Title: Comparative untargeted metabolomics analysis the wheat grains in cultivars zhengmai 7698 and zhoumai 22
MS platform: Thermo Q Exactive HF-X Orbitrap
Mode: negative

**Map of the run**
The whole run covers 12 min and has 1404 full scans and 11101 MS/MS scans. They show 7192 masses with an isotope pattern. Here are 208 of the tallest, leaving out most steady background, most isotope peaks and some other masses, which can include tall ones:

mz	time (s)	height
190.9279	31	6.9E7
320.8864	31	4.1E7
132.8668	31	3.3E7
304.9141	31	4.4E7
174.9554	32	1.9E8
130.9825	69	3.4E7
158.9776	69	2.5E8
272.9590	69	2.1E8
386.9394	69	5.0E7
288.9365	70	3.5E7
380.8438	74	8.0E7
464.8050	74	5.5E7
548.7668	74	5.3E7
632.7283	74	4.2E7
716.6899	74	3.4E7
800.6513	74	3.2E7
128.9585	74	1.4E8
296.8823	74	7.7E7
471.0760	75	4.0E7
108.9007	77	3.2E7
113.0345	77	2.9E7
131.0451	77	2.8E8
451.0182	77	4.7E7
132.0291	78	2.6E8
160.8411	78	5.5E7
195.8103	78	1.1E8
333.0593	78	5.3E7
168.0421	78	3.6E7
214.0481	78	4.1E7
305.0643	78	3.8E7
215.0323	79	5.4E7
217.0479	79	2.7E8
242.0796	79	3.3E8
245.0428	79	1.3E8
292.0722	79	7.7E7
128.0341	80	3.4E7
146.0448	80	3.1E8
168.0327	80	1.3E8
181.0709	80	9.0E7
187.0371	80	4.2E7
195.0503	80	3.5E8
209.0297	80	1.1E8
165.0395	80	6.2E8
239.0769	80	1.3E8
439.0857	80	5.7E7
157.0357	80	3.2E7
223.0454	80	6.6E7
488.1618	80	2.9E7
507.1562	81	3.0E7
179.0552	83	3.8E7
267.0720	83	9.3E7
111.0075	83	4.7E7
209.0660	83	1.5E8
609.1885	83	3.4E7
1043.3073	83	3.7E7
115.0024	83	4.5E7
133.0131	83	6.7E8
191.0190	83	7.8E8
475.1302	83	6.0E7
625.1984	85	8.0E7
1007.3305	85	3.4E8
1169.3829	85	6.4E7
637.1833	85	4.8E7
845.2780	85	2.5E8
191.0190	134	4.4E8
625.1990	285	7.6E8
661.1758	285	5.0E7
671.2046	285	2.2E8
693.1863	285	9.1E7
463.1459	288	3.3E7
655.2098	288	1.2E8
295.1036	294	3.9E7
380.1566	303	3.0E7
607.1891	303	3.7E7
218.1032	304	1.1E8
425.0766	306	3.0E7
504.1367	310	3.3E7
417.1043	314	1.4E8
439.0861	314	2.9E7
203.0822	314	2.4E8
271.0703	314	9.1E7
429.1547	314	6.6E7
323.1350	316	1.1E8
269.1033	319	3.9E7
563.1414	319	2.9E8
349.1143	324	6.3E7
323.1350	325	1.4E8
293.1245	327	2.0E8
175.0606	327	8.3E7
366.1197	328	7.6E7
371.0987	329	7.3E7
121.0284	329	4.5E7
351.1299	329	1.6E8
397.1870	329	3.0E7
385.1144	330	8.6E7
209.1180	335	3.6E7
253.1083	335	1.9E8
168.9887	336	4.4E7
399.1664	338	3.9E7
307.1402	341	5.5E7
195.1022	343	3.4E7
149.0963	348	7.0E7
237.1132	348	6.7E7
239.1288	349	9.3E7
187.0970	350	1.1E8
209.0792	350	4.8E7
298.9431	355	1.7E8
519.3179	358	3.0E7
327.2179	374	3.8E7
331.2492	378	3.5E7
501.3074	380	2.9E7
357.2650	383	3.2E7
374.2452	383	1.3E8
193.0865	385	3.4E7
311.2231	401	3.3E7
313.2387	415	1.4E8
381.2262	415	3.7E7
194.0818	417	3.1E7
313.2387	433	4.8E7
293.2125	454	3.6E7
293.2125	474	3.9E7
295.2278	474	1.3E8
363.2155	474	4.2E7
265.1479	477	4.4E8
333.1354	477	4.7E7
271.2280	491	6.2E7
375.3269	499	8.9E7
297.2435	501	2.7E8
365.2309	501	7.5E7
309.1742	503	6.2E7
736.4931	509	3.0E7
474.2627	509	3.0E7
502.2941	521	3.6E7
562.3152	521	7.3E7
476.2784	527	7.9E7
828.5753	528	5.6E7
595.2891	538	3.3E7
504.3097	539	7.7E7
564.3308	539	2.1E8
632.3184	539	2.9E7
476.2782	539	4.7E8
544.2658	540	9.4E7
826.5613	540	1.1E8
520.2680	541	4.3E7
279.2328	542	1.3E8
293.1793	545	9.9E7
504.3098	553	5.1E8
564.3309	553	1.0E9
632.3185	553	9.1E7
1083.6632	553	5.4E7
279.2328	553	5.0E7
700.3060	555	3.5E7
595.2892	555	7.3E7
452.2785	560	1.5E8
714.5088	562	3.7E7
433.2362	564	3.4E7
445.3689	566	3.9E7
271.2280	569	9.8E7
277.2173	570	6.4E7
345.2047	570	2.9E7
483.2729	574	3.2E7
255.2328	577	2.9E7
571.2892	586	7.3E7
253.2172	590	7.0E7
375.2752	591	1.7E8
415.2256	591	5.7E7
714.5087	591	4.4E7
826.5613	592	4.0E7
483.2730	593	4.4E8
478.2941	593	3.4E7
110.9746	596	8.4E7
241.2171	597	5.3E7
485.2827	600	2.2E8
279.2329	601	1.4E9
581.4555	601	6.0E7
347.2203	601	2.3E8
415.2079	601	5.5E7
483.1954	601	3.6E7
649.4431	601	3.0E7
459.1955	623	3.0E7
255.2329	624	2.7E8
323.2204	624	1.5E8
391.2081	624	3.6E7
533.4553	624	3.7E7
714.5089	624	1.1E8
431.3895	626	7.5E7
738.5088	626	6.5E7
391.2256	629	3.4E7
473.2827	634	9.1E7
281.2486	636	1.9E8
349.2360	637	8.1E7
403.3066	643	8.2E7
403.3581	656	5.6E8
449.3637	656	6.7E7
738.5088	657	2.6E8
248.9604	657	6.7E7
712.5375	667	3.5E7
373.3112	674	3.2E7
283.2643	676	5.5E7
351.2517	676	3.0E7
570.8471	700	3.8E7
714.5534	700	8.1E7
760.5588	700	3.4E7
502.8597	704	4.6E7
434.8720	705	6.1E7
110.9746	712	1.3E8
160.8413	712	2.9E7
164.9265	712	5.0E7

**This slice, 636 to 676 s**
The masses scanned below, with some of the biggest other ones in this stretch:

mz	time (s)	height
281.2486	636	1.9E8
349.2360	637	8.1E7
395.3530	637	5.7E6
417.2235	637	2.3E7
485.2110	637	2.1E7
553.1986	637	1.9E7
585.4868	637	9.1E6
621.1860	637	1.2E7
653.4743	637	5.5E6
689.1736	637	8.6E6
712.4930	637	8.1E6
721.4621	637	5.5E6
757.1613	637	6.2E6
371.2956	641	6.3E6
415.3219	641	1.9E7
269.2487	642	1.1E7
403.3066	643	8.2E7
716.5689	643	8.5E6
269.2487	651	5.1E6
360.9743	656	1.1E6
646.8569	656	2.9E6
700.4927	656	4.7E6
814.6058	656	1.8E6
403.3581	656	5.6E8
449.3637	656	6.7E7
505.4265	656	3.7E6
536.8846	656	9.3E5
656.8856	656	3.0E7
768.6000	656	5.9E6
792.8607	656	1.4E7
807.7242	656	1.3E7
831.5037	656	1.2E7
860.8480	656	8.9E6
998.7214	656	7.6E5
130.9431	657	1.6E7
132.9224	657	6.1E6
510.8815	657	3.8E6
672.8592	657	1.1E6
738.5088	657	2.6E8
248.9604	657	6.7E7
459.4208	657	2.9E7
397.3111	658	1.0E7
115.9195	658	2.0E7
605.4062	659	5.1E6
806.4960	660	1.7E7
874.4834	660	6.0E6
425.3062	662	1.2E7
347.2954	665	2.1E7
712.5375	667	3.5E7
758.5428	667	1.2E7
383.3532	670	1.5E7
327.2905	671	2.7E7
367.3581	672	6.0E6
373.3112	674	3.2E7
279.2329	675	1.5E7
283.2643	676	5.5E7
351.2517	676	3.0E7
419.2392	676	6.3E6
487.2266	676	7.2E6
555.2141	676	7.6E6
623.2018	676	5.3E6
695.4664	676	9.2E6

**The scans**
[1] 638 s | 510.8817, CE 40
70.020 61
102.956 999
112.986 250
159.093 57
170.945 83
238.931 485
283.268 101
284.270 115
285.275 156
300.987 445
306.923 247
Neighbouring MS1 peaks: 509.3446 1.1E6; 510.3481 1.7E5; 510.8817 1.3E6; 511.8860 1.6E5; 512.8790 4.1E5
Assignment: Likely inorganic or metal-containing ion. Estimated probability 0.80.

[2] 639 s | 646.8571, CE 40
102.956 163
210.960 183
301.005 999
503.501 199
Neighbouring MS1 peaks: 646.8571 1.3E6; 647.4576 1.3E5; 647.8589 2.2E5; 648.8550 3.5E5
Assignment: Likely inorganic or metal-containing ion. This scan alone may not settle the call. Estimated probability 0.78.

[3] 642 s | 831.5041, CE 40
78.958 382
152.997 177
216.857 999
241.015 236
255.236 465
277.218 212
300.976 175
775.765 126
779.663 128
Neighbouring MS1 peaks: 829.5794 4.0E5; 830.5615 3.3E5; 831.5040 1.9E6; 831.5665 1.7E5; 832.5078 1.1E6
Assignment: Best ion formula, uncertain: C43H76O13P-. Some main peaks are unassigned, so the spectrum may be mixed.

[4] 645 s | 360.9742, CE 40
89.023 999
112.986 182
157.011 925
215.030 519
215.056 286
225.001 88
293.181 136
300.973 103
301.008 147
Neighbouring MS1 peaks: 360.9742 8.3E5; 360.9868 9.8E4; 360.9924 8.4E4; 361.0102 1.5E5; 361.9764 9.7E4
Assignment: Formula candidates: C9H7N4O8P2-, score 0.59. Top candidate: [M-H]- of C9H8N4O8P2.

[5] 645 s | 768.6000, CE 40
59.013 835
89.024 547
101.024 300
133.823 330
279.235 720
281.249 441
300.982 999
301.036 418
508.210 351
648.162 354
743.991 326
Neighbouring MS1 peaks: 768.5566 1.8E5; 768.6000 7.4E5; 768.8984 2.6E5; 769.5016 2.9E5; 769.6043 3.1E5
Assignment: Best ion formula, uncertain: C44H82NO9-.

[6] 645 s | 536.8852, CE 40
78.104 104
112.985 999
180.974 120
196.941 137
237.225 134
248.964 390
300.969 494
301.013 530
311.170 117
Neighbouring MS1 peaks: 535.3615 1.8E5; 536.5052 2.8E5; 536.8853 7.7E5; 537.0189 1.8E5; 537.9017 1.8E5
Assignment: Likely inorganic or metal-containing ion. Estimated probability 0.80.

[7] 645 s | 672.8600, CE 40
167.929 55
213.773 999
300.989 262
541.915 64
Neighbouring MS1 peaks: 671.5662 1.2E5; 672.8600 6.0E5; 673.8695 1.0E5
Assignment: Likely inorganic or metal-containing ion. Estimated probability 0.65.

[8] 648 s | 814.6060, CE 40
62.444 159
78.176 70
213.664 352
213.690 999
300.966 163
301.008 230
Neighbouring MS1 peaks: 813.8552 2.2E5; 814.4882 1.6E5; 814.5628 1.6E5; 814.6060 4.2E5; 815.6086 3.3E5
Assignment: Best ion formula, uncertain: C45H84NO11-. Another ion of the same compound would help confirm this. Some main peaks are unassigned, so the spectrum may be mixed.

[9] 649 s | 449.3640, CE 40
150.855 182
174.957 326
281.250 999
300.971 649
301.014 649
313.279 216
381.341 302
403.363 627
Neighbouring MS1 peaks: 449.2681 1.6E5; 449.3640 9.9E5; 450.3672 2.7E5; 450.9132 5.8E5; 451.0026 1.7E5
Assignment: Best ion formula, uncertain: C28H49O4-. This scan alone may not settle the call. Some main peaks are unassigned, so the spectrum may be mixed.

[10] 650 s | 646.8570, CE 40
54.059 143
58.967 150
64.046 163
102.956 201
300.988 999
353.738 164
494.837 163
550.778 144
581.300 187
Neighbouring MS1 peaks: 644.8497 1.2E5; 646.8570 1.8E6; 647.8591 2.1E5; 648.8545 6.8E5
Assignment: Likely inorganic or metal-containing ion. This scan alone may not settle the call. Estimated probability 0.78.

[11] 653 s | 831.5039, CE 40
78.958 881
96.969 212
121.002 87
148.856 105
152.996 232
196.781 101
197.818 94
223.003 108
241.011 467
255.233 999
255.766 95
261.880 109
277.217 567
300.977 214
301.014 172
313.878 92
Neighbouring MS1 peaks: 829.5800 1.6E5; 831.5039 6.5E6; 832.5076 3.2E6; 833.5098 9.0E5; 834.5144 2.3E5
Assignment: Lipid: PI 16:0_18:3 (C43H77O13P, [M-H]-).
Peak assignments:
- m/z 78.958 O3P-
- m/z 96.969 H2O4P-
- m/z 241.011 C6H10O8P-

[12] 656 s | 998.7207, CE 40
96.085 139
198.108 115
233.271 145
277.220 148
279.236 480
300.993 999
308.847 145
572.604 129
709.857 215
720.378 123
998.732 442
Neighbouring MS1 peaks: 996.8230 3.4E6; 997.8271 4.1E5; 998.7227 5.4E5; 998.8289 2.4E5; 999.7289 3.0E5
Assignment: Best ion formula, uncertain: C59H101NO9P-. This scan alone may not settle the call.

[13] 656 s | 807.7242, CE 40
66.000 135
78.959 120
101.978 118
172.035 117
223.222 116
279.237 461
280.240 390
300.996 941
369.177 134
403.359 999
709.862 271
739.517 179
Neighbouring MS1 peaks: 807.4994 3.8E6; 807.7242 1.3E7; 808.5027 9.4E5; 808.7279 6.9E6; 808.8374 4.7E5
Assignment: Best ion formula, uncertain: C54H95O4-. Another ion of the same compound would help confirm this. Some main peaks are unassigned, so the spectrum may be mixed.

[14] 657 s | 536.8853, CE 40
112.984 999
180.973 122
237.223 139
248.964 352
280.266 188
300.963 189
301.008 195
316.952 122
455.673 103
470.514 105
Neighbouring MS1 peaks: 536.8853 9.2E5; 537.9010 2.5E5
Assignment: Likely inorganic or metal-containing ion. Estimated probability 0.80.

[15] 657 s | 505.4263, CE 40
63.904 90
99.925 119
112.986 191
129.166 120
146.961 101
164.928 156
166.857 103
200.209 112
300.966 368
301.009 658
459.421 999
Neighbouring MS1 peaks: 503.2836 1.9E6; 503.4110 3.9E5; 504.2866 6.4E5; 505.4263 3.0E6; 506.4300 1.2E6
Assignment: Ion formula C32H57O4-; adduct and structure open. Another ion of the same compound would help confirm this. Some main peaks are unassigned, so the spectrum may be mixed.

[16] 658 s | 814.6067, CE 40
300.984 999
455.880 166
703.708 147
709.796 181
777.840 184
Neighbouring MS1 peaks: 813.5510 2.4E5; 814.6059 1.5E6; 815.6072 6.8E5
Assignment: Best ion formula, uncertain: C45H84NO11-. Another ion of the same compound would help confirm this.

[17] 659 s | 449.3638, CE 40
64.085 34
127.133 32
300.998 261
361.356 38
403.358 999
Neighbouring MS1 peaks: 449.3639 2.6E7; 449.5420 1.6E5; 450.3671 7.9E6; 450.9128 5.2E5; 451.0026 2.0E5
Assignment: Best ion formula, uncertain: C28H49O4-. Another ion of the same compound would help confirm this.

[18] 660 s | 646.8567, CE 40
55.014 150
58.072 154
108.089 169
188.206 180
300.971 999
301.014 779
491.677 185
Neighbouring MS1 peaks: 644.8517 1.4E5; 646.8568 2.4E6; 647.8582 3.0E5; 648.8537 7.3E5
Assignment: Likely inorganic or metal-containing ion. This scan alone may not settle the call. Estimated probability 0.78.

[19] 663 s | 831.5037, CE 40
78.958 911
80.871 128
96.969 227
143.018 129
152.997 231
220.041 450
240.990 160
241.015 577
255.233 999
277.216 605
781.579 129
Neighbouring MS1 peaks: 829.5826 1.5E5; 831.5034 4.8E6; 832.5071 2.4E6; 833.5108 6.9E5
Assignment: Best ion formula, uncertain: C43H76O13P-. This scan alone may not settle the call.

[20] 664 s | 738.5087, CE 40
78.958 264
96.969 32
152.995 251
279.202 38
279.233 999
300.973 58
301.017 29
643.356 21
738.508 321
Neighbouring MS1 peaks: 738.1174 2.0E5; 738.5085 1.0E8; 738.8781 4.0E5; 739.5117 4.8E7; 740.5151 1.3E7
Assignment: Best ion formula, uncertain: C41H73NO8P-. The call may need more than this one scan.

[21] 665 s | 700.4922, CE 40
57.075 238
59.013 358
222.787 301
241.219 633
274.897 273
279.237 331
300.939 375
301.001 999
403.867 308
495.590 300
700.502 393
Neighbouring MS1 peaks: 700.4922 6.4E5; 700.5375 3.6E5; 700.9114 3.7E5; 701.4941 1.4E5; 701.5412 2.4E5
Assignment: Best ion formula, uncertain: C38H71NO8P-. The spectrum may be mixed.

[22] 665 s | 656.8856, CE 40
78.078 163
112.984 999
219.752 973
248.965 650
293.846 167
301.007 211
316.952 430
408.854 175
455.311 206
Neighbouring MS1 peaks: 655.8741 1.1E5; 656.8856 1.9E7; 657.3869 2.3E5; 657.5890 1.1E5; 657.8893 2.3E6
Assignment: Likely inorganic or metal-containing ion. Estimated probability 0.65.

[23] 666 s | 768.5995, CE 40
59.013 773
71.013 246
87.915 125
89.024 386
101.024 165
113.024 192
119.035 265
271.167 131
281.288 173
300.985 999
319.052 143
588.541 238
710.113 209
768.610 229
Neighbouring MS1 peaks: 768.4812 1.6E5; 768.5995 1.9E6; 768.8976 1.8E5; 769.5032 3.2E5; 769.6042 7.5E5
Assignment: Ion formula C44H82NO9-; adduct and structure open. Estimated probability 0.91.
Peak assignments:
- m/z 59.013 C2H3O2-
- m/z 71.013 C3H3O2-
- m/z 89.024 C3H5O3-
- m/z 101.024 C4H5O3-
- m/z 113.024 C5H5O3-
- m/z 119.035 C4H7O4-

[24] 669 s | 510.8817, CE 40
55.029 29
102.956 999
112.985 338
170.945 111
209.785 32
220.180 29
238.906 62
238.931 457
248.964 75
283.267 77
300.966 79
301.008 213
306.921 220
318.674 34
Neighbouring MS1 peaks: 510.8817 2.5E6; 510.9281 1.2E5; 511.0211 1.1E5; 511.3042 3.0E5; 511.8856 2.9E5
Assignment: Likely inorganic or metal-containing ion. Estimated probability 0.80.

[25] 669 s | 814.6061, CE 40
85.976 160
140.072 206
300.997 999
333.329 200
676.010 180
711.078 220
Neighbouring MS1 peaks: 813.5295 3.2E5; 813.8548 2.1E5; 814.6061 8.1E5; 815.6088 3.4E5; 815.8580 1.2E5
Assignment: Best ion formula, uncertain: C45H84NO11-.

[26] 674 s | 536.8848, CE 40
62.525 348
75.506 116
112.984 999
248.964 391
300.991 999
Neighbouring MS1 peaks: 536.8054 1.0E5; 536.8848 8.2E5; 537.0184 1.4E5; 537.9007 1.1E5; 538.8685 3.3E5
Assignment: Likely inorganic or metal-containing ion. Estimated probability 0.80.

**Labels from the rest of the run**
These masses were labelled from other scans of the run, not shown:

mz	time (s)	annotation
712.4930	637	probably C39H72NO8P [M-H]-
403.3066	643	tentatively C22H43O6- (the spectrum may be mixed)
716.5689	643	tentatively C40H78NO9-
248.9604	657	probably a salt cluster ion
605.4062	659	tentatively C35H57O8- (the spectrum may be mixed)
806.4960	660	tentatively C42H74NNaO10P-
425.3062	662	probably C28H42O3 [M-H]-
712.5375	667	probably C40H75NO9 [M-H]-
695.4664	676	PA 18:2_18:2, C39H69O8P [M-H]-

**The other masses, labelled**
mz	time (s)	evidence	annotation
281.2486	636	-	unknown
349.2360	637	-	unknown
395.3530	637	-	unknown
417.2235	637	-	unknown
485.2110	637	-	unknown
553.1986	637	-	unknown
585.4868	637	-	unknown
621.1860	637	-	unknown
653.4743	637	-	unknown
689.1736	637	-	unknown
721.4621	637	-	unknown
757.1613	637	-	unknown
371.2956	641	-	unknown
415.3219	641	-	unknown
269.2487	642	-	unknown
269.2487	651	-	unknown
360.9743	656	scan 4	unknown
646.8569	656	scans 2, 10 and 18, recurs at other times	probably an inorganic or metal-containing ion (perhaps background, or a peak's tail)
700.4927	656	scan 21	tentatively C38H71NO8P- (the spectrum may be mixed)
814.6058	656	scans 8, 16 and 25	tentatively C45H84NO11- (the spectrum may be mixed)
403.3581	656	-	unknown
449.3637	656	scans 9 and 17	tentatively C28H49O4- (the spectrum may be mixed)
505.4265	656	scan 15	probably C32H57O4- (the spectrum may be mixed)
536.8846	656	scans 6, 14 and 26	probably an inorganic or metal-containing ion
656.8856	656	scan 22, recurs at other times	probably an inorganic or metal-containing ion (perhaps background, or a peak's tail)
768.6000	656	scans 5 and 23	tentatively C44H82NO9-
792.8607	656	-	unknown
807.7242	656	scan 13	tentatively C54H95O4- (the spectrum may be mixed)
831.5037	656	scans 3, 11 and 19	PI 16:0_18:3, C43H77O13P [M-H]-
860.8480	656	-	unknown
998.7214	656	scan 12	tentatively C59H101NO9P-
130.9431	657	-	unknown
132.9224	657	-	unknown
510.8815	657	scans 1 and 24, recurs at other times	probably an inorganic or metal-containing ion (perhaps background, or a peak's tail)
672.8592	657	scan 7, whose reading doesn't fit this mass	unknown
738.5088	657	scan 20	tentatively C41H73NO8P-
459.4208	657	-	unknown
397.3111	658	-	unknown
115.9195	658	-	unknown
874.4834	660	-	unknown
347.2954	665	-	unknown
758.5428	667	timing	probably [M+HCOO]- of the molecule that gives 712.5375 (C40H75NO9)
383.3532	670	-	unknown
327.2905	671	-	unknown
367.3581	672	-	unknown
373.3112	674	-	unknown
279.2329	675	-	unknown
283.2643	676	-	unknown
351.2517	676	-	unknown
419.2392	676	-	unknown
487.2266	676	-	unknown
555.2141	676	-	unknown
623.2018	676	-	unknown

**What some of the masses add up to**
- At 667 s, 2 masses probably come from one molecule, C40H75NO9: 712.5375 [M-H]- and 758.5428 [M+HCOO]-.